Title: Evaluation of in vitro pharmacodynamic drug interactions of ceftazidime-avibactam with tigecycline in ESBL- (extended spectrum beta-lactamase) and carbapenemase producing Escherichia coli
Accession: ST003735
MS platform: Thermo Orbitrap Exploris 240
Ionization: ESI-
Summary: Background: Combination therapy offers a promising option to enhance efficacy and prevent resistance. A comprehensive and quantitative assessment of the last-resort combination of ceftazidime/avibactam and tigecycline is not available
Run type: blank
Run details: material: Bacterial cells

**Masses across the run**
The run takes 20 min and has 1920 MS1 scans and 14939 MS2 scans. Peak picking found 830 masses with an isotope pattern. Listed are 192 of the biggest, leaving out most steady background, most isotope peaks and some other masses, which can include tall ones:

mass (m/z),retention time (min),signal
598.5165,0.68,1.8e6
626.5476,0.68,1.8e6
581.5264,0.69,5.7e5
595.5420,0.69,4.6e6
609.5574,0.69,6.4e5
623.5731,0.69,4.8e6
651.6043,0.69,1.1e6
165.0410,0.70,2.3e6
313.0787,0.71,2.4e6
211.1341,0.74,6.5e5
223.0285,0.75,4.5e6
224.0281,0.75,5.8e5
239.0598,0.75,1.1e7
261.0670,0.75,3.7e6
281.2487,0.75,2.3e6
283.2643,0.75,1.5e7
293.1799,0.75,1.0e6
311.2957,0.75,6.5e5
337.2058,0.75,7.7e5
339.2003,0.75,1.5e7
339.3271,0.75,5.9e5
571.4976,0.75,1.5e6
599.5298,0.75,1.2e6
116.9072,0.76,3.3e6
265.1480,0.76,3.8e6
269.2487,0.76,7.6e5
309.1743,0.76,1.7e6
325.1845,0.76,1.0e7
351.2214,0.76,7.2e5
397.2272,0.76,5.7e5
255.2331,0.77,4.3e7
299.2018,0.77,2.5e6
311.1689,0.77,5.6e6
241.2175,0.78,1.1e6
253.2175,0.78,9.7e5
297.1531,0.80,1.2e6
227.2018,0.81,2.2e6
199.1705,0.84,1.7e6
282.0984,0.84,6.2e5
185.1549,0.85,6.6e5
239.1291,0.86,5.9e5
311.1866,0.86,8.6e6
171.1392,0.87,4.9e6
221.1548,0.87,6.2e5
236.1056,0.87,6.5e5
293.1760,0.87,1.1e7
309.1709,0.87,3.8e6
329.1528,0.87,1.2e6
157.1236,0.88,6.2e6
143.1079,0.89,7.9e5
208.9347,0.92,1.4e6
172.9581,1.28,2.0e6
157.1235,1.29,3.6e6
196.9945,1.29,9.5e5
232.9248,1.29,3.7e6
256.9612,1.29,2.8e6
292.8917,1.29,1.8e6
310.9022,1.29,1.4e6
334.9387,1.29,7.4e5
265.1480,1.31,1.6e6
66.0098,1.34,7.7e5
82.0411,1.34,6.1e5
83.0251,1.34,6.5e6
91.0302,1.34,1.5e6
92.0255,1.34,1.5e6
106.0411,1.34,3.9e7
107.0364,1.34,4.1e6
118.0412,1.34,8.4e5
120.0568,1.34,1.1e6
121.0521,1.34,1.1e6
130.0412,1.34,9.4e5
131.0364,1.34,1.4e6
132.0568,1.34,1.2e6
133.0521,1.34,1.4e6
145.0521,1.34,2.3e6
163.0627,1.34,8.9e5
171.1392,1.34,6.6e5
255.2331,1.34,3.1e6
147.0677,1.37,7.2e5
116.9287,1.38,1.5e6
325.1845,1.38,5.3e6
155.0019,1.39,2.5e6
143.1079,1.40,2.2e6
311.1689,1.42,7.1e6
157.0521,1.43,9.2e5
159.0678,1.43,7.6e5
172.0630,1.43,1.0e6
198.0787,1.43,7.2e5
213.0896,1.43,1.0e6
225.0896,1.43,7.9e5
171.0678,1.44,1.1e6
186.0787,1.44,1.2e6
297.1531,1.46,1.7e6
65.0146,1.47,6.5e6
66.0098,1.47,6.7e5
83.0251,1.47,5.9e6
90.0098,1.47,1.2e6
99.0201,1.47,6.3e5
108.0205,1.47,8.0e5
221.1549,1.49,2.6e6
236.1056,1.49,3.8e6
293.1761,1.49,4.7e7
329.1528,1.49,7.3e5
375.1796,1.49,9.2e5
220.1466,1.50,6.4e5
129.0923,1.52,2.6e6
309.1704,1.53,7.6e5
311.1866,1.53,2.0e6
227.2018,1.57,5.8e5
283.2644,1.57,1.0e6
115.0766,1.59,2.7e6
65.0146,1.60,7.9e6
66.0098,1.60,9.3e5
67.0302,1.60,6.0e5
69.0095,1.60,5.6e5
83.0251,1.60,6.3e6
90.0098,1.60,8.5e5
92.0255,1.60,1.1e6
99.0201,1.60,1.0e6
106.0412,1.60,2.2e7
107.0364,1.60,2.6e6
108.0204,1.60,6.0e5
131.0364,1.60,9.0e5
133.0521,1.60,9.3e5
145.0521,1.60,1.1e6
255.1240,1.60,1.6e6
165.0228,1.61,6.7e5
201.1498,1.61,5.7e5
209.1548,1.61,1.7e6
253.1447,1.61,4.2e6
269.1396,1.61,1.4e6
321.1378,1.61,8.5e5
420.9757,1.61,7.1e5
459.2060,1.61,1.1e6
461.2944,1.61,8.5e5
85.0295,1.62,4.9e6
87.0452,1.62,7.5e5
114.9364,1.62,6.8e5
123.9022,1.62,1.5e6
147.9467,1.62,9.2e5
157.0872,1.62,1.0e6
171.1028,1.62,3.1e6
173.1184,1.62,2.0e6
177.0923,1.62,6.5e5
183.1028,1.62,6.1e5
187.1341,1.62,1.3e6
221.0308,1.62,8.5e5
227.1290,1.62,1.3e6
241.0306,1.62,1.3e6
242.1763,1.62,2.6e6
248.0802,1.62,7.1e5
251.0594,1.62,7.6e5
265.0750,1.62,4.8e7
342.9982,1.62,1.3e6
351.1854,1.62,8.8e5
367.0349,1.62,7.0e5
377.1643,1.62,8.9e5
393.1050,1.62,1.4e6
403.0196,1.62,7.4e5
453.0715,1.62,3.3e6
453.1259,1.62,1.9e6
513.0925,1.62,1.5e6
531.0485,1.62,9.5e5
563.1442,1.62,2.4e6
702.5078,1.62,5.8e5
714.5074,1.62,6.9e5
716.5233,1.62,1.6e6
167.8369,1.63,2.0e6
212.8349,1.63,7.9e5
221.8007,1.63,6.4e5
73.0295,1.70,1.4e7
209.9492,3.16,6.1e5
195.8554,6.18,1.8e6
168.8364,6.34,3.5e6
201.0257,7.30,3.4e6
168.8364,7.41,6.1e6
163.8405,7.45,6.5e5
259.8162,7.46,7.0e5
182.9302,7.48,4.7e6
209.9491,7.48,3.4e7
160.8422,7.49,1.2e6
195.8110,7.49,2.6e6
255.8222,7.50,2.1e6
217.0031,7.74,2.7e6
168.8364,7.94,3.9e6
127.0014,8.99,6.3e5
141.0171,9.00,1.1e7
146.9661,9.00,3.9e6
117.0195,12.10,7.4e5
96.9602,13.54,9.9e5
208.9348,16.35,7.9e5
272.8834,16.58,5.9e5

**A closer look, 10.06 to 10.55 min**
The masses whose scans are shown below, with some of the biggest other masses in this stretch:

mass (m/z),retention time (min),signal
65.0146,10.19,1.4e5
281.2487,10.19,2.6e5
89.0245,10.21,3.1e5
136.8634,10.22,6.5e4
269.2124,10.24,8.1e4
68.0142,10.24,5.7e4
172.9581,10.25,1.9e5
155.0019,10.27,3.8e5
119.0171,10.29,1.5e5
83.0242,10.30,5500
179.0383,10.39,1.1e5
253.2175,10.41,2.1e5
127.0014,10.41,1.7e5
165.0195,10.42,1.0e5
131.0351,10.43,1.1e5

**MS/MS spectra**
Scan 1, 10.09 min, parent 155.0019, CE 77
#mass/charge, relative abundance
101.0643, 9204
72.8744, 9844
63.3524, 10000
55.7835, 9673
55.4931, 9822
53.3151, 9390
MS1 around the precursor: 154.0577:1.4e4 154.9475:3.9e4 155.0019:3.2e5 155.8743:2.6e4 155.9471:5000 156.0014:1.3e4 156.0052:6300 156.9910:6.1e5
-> Ion formula probably C3H7O5S-. A better scan would help confirm this. Some main peaks are unassigned, so the spectrum may be mixed.

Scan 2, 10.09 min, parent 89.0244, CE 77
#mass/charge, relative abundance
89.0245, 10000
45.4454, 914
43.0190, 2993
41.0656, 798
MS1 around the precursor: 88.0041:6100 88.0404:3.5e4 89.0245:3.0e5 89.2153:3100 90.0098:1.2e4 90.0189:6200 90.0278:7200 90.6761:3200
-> Ion formula C3H5O3-; adduct and structure open.
Peak formulas, by exact mass:
- m/z 43.0190 C2H3O- loss of CH2O2
- m/z 89.0245 C3H5O3- (precursor)

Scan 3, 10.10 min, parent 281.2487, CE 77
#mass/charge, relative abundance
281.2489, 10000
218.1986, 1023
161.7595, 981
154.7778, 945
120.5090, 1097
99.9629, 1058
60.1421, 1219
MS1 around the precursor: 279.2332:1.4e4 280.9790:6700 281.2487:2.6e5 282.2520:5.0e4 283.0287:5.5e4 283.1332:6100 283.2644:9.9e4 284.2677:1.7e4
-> Ion formula C18H33O2-; adduct and structure open. A better scan would help confirm this.

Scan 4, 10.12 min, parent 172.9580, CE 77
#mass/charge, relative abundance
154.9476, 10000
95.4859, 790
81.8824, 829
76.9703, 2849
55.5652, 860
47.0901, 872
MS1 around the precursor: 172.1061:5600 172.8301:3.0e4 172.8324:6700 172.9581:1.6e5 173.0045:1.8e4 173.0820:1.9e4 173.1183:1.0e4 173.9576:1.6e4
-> Likely inorganic or metal-containing ion.

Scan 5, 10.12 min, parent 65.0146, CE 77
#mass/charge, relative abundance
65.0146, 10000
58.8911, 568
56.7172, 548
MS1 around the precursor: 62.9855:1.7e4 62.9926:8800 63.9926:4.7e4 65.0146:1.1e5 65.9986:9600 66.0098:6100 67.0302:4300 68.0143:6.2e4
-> Ion formula C3HN2-; adduct and structure open. A better scan would help confirm this.

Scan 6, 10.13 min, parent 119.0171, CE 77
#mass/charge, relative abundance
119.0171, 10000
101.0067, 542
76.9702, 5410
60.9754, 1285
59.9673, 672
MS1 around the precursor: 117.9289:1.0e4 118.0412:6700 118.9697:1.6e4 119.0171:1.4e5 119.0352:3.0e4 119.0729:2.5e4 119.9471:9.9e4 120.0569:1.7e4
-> Ion formula probably C4H7O2S-. Class: Sulfonyls.
Peak formulas, by exact mass:
- m/z 60.9754 CHOS- loss of C3H6O
- m/z 76.9702 CHO2S- loss of C3H6
- m/z 101.0067 C4H5OS- loss of H2O
- m/z 119.0171 C4H7O2S- (precursor)

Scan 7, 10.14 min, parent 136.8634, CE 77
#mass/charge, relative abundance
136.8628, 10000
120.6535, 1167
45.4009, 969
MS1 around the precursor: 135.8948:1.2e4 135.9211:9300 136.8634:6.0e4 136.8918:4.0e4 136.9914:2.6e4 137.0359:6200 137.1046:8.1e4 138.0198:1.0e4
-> Likely inorganic or metal-containing ion. A better scan would help confirm this. The spectrum may be mixed.

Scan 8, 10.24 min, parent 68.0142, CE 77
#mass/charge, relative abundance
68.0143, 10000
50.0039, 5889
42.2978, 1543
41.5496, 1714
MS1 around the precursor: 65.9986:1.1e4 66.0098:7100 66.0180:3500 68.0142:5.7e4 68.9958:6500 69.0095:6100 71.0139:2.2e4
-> Likely formula C3H3NO ([M-H]-, ion C3H2NO-). A better scan would help confirm this.
Peak formulas, by exact mass:
- m/z 50.0039 C3N- loss of H2O
- m/z 68.0143 C3H2NO- (precursor)

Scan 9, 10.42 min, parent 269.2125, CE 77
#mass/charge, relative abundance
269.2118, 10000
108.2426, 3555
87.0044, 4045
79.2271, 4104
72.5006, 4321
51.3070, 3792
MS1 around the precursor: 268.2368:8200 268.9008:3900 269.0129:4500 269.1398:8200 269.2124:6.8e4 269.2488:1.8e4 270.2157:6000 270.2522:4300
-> Ion formula C16H29O3-; adduct and structure open. May be an in-source fragment. Some main peaks are unassigned, so the spectrum may be mixed.

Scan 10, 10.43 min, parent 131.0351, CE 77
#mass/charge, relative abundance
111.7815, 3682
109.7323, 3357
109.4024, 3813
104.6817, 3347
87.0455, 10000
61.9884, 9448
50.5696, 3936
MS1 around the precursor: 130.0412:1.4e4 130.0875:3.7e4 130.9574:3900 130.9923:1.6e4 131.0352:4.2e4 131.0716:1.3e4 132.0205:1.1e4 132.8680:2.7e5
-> Ion formula C5H7O4-; adduct and structure open. Some main peaks are unassigned, so the spectrum may be mixed.

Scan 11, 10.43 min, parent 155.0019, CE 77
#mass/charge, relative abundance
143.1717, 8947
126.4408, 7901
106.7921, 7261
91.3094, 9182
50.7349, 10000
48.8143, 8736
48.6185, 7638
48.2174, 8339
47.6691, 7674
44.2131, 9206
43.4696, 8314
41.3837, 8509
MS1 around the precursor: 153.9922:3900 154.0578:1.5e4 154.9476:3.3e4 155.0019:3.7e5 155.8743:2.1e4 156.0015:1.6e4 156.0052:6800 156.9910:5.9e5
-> Ion formula probably C3H7O5S-. A better scan would help confirm this. Some main peaks are unassigned, so the spectrum may be mixed.

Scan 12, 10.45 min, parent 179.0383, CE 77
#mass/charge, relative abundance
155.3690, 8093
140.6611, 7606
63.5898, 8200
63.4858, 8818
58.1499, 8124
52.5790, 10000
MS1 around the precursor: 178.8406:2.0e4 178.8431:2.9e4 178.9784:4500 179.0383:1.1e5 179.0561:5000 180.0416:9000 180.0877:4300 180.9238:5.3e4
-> Ion formula probably C6H11O4S-. A better scan would help confirm this. Some main peaks are unassigned, so the spectrum may be mixed.

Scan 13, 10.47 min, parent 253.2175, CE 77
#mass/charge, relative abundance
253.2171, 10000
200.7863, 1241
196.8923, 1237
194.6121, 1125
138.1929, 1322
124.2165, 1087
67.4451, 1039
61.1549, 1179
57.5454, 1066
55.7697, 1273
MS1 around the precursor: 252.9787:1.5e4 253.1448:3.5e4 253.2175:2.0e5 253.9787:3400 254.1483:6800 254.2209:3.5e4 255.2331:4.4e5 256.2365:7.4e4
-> Ion formula C16H29O2-; adduct and structure open. A better scan would help confirm this. Some main peaks are unassigned, so the spectrum may be mixed.

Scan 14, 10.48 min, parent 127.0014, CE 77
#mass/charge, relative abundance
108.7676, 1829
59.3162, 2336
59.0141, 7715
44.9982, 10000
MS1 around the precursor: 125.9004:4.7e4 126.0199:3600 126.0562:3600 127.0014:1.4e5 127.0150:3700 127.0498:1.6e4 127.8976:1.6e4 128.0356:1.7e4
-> Probably not a sample metabolite as such: salt cluster ion, C3H4O4Na-.

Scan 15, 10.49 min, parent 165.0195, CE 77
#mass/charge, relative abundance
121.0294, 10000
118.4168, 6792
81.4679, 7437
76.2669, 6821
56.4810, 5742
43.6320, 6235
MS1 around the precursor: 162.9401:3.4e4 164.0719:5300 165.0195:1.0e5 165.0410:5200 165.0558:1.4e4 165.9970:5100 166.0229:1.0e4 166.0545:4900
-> Ion formula C8H5O4-; adduct and structure open. A better scan would help confirm this. Some main peaks are unassigned, so the spectrum may be mixed.

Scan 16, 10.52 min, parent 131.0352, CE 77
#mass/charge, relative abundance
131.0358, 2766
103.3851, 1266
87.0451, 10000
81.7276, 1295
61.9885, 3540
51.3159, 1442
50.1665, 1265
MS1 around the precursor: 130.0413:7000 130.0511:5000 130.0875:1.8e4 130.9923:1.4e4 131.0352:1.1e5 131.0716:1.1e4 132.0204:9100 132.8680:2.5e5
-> Ion formula C5H7O4-; adduct and structure open.
Peak formulas, by exact mass:
- m/z 87.0451 C4H7O2- loss of CO2
- m/z 131.0358 C5H7O4- (precursor)

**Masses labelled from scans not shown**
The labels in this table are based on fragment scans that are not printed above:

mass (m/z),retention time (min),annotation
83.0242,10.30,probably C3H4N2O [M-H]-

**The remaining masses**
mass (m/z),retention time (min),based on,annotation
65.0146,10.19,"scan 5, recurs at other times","probably C3HN2- (perhaps background, or a peak's tail)"
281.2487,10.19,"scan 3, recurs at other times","probably C18H33O2- (perhaps background, or a peak's tail)"
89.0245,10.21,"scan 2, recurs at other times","C3H5O3- (perhaps background, or a peak's tail)"
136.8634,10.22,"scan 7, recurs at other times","probably an inorganic or metal-containing ion (perhaps background, or a peak's tail)"
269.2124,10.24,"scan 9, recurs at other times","probably C16H29O3- (the spectrum may be mixed) (perhaps background, or a peak's tail)"
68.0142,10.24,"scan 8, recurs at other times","probably C3H3NO [M-H]- (perhaps background, or a peak's tail)"
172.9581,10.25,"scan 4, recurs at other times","probably an inorganic or metal-containing ion (perhaps background, or a peak's tail)"
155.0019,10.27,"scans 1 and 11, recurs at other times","tentatively C3H7O5S- (the spectrum may be mixed) (perhaps background, or a peak's tail)"
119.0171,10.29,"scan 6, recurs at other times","tentatively C4H7O2S- (perhaps background, or a peak's tail)"
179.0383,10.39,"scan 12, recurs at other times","tentatively C6H11O4S- (the spectrum may be mixed) (perhaps background, or a peak's tail)"
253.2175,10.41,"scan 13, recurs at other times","probably C16H29O2- (the spectrum may be mixed) (perhaps background, or a peak's tail)"
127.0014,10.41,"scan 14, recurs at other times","probably a salt cluster ion (perhaps background, or a peak's tail)"
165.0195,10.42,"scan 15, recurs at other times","probably C8H5O4- (the spectrum may be mixed) (perhaps background, or a peak's tail)"
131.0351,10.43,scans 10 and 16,probably C5H7O4- (the spectrum may be mixed)